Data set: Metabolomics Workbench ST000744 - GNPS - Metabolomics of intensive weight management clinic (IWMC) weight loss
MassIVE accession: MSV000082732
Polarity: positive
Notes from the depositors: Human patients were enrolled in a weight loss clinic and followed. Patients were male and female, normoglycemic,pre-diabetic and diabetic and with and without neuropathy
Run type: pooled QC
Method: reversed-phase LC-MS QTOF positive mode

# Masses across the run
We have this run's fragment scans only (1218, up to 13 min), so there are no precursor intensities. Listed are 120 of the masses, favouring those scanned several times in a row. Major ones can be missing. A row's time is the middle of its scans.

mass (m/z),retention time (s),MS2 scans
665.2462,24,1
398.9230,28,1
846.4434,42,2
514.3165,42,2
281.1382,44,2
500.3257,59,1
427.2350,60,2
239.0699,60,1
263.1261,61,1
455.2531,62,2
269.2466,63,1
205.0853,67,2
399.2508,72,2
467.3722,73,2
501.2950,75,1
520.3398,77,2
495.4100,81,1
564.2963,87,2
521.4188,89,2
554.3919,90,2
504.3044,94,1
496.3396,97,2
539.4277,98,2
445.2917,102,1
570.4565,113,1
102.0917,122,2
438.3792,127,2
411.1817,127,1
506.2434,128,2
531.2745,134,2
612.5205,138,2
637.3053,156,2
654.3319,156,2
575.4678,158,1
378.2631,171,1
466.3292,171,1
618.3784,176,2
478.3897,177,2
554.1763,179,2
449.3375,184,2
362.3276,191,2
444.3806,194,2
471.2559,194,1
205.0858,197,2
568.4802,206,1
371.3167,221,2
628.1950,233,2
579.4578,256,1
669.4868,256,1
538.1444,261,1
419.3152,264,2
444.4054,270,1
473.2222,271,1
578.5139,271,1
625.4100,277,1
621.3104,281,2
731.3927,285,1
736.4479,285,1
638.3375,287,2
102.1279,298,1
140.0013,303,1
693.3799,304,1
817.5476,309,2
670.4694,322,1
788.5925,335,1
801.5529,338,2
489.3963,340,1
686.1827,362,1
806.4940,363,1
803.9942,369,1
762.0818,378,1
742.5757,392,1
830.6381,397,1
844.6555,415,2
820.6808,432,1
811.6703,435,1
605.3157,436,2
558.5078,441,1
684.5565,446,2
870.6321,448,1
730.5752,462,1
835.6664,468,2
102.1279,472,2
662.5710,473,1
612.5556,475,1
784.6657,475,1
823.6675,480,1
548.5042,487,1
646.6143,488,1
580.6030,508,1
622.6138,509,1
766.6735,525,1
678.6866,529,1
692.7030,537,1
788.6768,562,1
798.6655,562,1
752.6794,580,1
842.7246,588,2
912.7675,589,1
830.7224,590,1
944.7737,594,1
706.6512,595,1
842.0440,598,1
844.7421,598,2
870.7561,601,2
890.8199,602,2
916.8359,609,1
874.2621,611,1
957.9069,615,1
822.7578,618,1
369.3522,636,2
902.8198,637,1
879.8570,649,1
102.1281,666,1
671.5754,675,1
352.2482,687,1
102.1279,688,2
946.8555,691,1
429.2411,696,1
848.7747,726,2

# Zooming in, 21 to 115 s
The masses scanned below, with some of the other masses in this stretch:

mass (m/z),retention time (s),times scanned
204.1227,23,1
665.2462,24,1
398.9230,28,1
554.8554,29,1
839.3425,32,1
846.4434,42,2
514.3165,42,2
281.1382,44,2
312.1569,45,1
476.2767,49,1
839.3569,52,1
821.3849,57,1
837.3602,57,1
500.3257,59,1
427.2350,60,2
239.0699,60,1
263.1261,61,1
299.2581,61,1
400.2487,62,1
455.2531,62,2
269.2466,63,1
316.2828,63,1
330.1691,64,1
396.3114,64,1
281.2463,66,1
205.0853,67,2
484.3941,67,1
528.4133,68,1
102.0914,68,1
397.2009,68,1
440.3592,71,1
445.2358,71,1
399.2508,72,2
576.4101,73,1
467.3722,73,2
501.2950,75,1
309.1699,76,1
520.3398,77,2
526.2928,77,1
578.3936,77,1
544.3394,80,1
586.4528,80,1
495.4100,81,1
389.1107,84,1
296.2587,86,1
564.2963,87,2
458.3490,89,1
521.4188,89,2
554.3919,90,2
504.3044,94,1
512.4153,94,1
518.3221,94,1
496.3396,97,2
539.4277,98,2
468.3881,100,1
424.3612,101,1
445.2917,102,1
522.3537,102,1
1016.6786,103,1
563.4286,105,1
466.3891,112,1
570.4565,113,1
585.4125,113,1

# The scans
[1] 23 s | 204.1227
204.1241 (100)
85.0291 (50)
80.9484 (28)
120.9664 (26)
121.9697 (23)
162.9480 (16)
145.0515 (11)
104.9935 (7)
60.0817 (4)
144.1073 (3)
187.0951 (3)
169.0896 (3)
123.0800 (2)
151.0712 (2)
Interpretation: The ion is C9H18NO4+.

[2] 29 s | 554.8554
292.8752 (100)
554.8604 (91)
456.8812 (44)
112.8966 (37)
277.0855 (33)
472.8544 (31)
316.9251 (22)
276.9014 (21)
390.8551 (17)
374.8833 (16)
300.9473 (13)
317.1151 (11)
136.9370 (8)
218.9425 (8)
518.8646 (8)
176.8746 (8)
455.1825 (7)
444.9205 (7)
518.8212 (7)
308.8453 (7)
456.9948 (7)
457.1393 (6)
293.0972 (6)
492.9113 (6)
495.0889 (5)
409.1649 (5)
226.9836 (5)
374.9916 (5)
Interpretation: Reads as inorganic or metal-containing ion. Estimated probability 0.80.

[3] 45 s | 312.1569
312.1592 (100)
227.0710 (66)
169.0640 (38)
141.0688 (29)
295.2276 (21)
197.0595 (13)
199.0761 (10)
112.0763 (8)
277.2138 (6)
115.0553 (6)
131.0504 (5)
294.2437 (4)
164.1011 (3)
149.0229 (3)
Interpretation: [M+H]+ of C19H21NO3; best candidate, uncertain: Piperettine, O=C(C=CC=CC=Cc1ccc2c(c1)OCO2)N1CCCCC1. Estimated probability 0.70. Class: Benzodioxoles.
Peaks:
- 112.0763: C6H10NO+
- 115.0553: C9H7+
- 141.0688: C11H9+
- 149.0229: C8H5O3+
- 169.0640: C12H9O+
- 197.0595: C13H9O2+
- 199.0761: C13H11O2+
- 227.0710: C14H11O3+ loss of C5H11N
- 312.1592: C19H22NO3+ precursor
Ranked candidates for C19H21NO3 [M+H]+:
- Piperettine, O=C(C=CC=CC=Cc1ccc2c(c1)OCO2)N1CCCCC1, p=0.70
- not listed, p=0.30

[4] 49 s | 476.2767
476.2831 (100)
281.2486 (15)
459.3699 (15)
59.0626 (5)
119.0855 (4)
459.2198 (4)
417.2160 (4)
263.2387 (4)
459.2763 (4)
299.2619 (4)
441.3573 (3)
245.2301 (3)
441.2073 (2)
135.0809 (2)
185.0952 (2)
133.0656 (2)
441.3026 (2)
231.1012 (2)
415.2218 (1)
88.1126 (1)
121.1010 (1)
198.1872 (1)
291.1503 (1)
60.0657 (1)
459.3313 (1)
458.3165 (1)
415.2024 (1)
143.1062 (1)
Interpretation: Small ions: 135.0809 C9H11O+, 121.1010 C9H13+, 119.0855 C9H11+, 88.1126 C5H14N+.

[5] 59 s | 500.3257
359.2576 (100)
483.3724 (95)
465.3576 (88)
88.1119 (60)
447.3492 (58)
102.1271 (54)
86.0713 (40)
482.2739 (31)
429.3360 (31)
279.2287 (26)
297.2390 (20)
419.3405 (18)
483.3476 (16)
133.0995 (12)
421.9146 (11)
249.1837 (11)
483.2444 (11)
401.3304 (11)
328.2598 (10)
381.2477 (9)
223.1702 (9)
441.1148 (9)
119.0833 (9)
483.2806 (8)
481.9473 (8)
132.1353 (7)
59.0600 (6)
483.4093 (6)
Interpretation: Small ions: 102.1271 C6H16N+, 88.1119 C5H14N+, 59.0600 C2H7N2+.

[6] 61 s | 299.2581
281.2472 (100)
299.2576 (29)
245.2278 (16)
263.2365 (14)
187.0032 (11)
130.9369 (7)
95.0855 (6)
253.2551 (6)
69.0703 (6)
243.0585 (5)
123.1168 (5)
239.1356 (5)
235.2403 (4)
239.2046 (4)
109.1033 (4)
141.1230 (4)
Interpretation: C18H35O3+; most likely C18H34O3 as [M+H]+. No structure assigned. Estimated probability 0.97. Class: Fatty Acyls.
Peaks:
- 69.0703: C5H9+
- 95.0855: C7H11+
- 123.1168: C9H15+
- 245.2278: C18H29+ loss of 3 H2O
- 263.2365: C18H31O+ loss of 2 H2O
- 281.2472: C18H33O2+ loss of H2O
- 299.2576: C18H35O3+ precursor
Ranked candidates for C18H34O3 [M+H]+:
- 10-Oxooctadecanoic acid, CCCCCCCCC(=O)CCCCCCCCC(=O)O, p=0.16
- FA 18:1+1O, CCCCCCCCC1OC1CCCCCCCC(=O)O, p=0.07
- 9-Oxooctadecanoic acid, CCCCCCCCCC(=O)CCCCCCCC(=O)O, p=0.04
- 8-oxo-octadecanoic acid, CCCCCCCCCCC(=O)CCCCCCC(=O)O, p=0.04
- not listed, p=0.69

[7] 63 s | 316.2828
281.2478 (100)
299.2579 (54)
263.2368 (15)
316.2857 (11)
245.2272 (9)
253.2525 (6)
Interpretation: Comes out with scan 6, and together they fit one molecule, C18H34O3, as [M+H]+ there and [M+NH4]+ here. So this ion is probably C18H38NO3+.
Peaks:
- 245.2272: C18H29+
- 253.2525: C17H33O+ loss of CH5NO2
- 263.2368: C18H31O+ loss of 2 H2O + NH3
- 281.2478: C18H33O2+ loss of H2O + NH3
- 299.2579: C18H35O3+ loss of NH3
- 316.2857: C18H38NO3+ precursor
Ranked candidates for C18H34O3 [M+NH4]+:
- 10-Oxooctadecanoic acid, CCCCCCCCC(=O)CCCCCCCCC(=O)O, p=0.19
- FA 18:1+1O, CCCCCCCCC1OC1CCCCCCCC(=O)O, p=0.13
- 9-Oxooctadecanoic acid, CCCCCCCCCC(=O)CCCCCCCC(=O)O, p=0.10
- 8-oxo-octadecanoic acid, CCCCCCCCCCC(=O)CCCCCCC(=O)O, p=0.03
- 12-Oxooctadecanoic acid, CCCCCCC(=O)CCCCCCCCCCC(=O)O, p=0.03
- not listed, p=0.52

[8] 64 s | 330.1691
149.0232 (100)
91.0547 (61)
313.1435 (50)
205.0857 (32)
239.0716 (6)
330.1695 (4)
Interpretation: [M+NH4]+ of C19H20O4: Benzyl butyl phthalate, CCCCOC(=O)c1ccccc1C(=O)OCc1ccccc1, or an isomer much like it. Estimated probability 0.99. Class: Benzene and substituted derivatives.
Peaks:
- 91.0547: C7H7+
- 149.0232: C8H5O3+
- 205.0857: C12H13O3+
- 313.1435: C19H21O4+ loss of NH3
- 330.1695: C19H24NO4+ precursor

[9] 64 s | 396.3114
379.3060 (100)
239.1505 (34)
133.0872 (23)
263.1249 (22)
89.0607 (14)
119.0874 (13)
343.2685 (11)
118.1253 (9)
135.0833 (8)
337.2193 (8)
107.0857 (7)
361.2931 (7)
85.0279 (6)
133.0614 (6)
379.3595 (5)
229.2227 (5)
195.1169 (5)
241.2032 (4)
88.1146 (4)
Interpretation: Small ions: 107.0857 C8H11+, 89.0607 C4H9O2+, 85.0279 C4H5O2+.

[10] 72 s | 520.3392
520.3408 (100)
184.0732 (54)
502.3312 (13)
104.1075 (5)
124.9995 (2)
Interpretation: lysophosphatidylcholine; LPC 18:2; C26H50NO7P; [M+H]+.
Peaks:
- 104.1075: C5H14NO+
- 124.9995: C2H6O4P+
- 184.0732: C5H15NO4P+
- 502.3312: C26H49NO6P+ loss of H2O
- 520.3408: C26H51NO7P+ precursor

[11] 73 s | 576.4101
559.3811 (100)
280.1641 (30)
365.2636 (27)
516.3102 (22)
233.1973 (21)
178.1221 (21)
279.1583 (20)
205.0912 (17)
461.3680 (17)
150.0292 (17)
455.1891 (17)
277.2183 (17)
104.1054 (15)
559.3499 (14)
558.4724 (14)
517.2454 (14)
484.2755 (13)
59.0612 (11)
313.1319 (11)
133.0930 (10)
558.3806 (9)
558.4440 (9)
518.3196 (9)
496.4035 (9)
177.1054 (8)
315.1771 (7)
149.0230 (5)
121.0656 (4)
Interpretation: Neutral losses: NH3 to 559.3811. Small ions: 150.0292 C6H4N3O2+, 59.0612 C2H7N2+.

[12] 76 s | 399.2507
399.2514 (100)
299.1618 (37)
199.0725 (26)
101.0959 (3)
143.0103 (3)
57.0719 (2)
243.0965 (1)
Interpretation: [M+H]+ of Tri(butoxyethyl)phosphate (C18H39O7P); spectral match. CCCCOCCOP(=O)(OCCOCCCC)OCCOCCCC Alternative with the same formula: CCCCOC(C)OP(=O)(OC(C)OCCCC)OC(C)OCCCC. (Organic acids and derivatives > Organic phosphoric acids and derivatives).
Peaks:
- 101.0959: C6H13O+
- 143.0103: C2H8O5P+
- 199.0725: C6H16O5P+
- 299.1618: C12H28O6P+
- 399.2514: C18H40O7P+ precursor

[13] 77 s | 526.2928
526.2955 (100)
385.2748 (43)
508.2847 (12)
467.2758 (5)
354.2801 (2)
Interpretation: lysophosphatidylethanolamine; LPE 22:6; C27H44NO7P; [M+H]+.
Peaks:
- 354.2801: C24H36NO+
- 385.2748: C25H37O3+
- 508.2847: C27H43NO6P+ loss of H2O
- 526.2955: C27H45NO7P+ precursor

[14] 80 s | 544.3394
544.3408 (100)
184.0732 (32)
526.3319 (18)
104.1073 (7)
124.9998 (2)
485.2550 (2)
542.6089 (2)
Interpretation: [M+H]+ of LPC 20:4, C28H50NO7P (rule-based lipid annotation).
Peaks:
- 104.1073: C5H14NO+
- 124.9998: C2H6O4P+
- 184.0732: C5H15NO4P+
- 526.3319: C28H49NO6P+ loss of H2O
- 544.3408: C28H51NO7P+ precursor

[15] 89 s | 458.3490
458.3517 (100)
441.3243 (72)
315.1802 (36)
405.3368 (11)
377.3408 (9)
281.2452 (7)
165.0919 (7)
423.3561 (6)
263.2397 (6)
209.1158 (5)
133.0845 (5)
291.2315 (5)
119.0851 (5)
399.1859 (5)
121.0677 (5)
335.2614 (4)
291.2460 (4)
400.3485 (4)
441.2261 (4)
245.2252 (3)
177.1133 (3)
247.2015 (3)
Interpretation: Small ions: 119.0851 C9H11+.

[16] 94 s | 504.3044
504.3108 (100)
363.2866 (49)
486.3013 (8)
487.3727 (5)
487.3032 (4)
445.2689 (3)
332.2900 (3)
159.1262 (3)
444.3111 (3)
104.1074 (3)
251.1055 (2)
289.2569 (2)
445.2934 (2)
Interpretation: Neutral losses: C2H8NO4P to 363.2866. Small ions: 104.1074 C5H14NO+.

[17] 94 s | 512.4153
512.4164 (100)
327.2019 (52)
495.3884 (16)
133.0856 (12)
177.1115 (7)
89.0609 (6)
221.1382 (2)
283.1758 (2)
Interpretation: C26H58NO8+; most likely C26H54O8 as [M+NH4]+. No structure assigned. Estimated probability 0.97. Class: Organooxygen compounds.
Peaks:
- 133.0856: C6H13O3+
- 177.1115: C8H17O4+
- 221.1382: C10H21O5+
- 283.1758: C12H27O7+
- 327.2019: C14H31O8+
- 495.3884: C26H55O8+ loss of NH3
- 512.4164: C26H58NO8+ precursor
Ranked candidates for C26H54O8 [M+NH4]+:
- Dodecylheptaglycol, CCCCCCCCCCCCOCCOCCOCCOCCOCCOCCOCCO, p=0.18
- CCCCCCCCCCC(C)OCCOCCOCCOCCOCCOCCOCCO (in silico), p=0.07
- CCCCCCCC(CCCC)OCCOCCOCCOCCOCCOCCOCCO, p=0.06
- not listed, p=0.69

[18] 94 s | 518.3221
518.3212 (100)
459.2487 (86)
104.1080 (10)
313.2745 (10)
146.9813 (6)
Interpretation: Lipid LPC 16:0 (C24H50NO7P, [M+Na]+), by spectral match.
Peaks:
- 104.1080: C5H14NO+
- 146.9813: C2H5NaO4P+
- 313.2745: C19H37O3+
- 459.2487: C21H41NaO7P+ loss of C3H9N
- 518.3212: C24H50NNaO7P+ precursor

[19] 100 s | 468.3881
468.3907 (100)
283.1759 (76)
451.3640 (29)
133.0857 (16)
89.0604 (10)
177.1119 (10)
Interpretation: C24H54NO7+; most likely C24H50O7 as [M+NH4]+. No structure assigned. Estimated probability 0.98. Class: Organooxygen compounds.
Peaks:
- 283.1759: C12H27O7+
- 451.3640: C24H51O7+ loss of NH3
- 468.3907: C24H54NO7+ precursor
Ranked candidates for C24H50O7 [M+NH4]+:
- Hexaethylene glycol monododecyl ether, CCCCCCCCCCCCOCCOCCOCCOCCOCCOCCO, p=0.45
- CCCCCCCCCCC(C)OCCOCCOCCOCCOCCOCCO (in silico), p=0.04
- CCCCCCCC(CCCC)OCCOCCOCCOCCOCCOCCO, p=0.03
- not listed, p=0.48

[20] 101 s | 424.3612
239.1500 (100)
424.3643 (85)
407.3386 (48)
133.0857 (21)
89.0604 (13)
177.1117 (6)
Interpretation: [M+NH4]+ of C22H46O6; probably Laureth-5, CCCCCCCCCCCCOCCOCCOCCOCCOCCO or a near isomer. Estimated probability 0.78. Class: Organooxygen compounds.
Peaks:
- 239.1500: C10H23O6+
- 407.3386: C22H47O6+ loss of NH3
- 424.3643: C22H50NO6+ precursor

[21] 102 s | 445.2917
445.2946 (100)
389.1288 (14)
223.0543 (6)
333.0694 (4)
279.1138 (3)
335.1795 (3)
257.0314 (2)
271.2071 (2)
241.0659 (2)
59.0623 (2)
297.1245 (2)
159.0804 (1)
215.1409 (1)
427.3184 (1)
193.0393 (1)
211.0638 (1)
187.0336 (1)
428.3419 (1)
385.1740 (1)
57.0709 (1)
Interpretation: Elutes with scan 20, and the two masses fit one molecule, C22H46O6, as [M+NH4]+ there and [M+K]+ here. That would make the ion C22H46KO6+.

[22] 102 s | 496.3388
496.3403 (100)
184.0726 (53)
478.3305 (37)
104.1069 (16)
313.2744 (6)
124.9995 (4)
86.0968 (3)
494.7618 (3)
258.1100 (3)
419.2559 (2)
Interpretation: Comes out with scan 18, and together they fit one molecule, C24H50NO7P, as [M+Na]+ there and [M+H]+ here. lysophosphatidylcholine; LPC 16:0; C24H50NO7P; [M+H]+.
Peaks:
- 86.0968: C5H12N+
- 104.1069: C5H14NO+
- 124.9995: C2H6O4P+
- 184.0726: C5H15NO4P+
- 258.1100: C8H21NO6P+
- 313.2744: C19H37O3+
- 419.2559: C21H40O6P+
- 478.3305: C24H49NO6P+ loss of H2O
- 496.3403: C24H51NO7P+ precursor

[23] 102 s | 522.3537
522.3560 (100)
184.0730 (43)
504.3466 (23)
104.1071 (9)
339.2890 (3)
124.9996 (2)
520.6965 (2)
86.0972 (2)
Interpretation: Level 3: LPC 18:1 | C26H52NO7P | [M+H]+.
Peaks:
- 86.0972: C5H12N+
- 104.1071: C5H14NO+
- 124.9996: C2H6O4P+
- 184.0730: C5H15NO4P+
- 339.2890: C21H39O3+
- 504.3466: C26H51NO6P+ loss of H2O
- 522.3560: C26H53NO7P+ precursor

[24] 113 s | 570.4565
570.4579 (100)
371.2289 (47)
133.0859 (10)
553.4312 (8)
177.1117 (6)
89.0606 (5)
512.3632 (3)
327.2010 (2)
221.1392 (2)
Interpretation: C29H64NO9+; most likely C29H60O9 as [M+NH4]+. No structure assigned. Estimated probability 0.96. Class: Organooxygen compounds.
Peaks:
- 89.0606: C4H9O2+
- 133.0859: C6H13O3+
- 177.1117: C8H17O4+
- 221.1392: C10H21O5+
- 327.2010: C14H31O8+
- 371.2289: C16H35O9+
- 553.4312: C29H61O9+ loss of NH3
- 570.4579: C29H64NO9+ precursor
Ranked candidates for C29H60O9 [M+NH4]+:
- CCCCCCCCCCCC(C)OCCOCCOCCOCCOCCOCCOCCOCCO, p=0.23
- CCCCCCCCCCCCCOCCOCCOCCOCCOCCOCCOCCOCCO, p=0.06
- CCCCCCC(CCCCCC)OCCOCCOCCOCCOCCOCCOCCOCCO (in silico), p=0.03
- not listed, p=0.68

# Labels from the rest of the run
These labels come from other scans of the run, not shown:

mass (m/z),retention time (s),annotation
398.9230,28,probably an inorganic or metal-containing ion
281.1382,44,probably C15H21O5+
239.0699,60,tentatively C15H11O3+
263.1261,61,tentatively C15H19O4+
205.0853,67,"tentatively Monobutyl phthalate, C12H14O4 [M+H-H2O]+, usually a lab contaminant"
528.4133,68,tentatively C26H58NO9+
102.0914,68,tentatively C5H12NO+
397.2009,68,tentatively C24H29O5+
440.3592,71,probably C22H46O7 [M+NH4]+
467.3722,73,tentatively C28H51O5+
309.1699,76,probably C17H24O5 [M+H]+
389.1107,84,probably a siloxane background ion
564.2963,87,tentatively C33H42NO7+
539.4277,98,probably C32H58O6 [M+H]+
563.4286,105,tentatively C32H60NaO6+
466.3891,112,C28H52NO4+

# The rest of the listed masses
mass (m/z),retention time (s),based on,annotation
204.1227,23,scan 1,probably C9H18NO4+
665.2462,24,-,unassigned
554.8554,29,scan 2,probably an inorganic or metal-containing ion
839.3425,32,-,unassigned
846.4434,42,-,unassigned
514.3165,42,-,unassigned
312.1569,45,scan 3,"tentatively Piperettine, C19H21NO3 [M+H]+"
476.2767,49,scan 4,unassigned
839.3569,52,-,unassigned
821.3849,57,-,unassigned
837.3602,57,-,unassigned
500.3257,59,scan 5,unassigned
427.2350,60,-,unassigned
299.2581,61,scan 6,probably C18H34O3 [M+H]+
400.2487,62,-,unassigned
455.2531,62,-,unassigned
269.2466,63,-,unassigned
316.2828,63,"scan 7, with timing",probably [M+NH4]+ of the molecule that gives 299.2581 (C18H34O3)
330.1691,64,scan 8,"Benzyl butyl phthalate or an isomer, C19H20O4 [M+NH4]+, usually a lab contaminant"
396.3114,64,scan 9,unassigned
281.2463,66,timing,probably [M+H-H2O]+ of the molecule that gives 299.2581 (C18H34O3)
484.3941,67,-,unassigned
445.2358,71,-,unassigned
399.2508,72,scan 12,"putatively Tri(butoxyethyl)phosphate or an isomer, C18H39O7P [M+H]+, usually a lab contaminant"
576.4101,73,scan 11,unassigned
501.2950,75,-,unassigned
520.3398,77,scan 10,"LPC 18:2, C26H50NO7P [M+H]+"
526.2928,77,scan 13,"LPE 22:6, C27H44NO7P [M+H]+"
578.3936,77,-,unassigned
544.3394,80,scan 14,"LPC 20:4, C28H50NO7P [M+H]+"
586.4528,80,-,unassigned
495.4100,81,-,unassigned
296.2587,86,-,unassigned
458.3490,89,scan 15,unassigned
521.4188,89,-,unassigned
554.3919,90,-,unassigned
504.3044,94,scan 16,unassigned
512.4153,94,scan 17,"probably C26H54O8 [M+NH4]+, in a PEG-type series, so probably a contaminant"
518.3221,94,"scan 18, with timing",probably [M+Na]+ of the molecule that gives 496.3396 (LPC 16:0)
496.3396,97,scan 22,"LPC 16:0, C24H50NO7P [M+H]+"
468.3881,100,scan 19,"probably C24H50O7 [M+NH4]+, in a PEG-type series, so probably a contaminant"
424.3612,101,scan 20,"likely Laureth-5 or an isomer, C22H46O6 [M+NH4]+, usually a lab contaminant"
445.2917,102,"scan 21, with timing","probably [M+K]+ of the molecule that gives 424.3612 (likely Laureth-5 or an isomer), usually a lab contaminant"
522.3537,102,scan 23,"LPC 18:1, C26H52NO7P [M+H]+"
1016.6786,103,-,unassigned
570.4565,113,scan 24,"probably C29H60O9 [M+NH4]+, in a PEG-type series, so probably a contaminant"
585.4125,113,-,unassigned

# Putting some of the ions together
- At 61 s, 3 masses probably come from one molecule, C18H34O3: 299.2581 [M+H]+, 316.2828 [M+NH4]+ and 281.2463 [M+H-H2O]+.
- At 97 s, 2 masses probably come from one molecule, LPC 16:0 (C24H50NO7P): 496.3396 [M+H]+ and 518.3221 [M+Na]+.
- At 101 s, 2 masses probably come from one molecule, likely Laureth-5 or an isomer (C22H46O6), usually a lab contaminant: 424.3612 [M+NH4]+ and 445.2917 [M+K]+.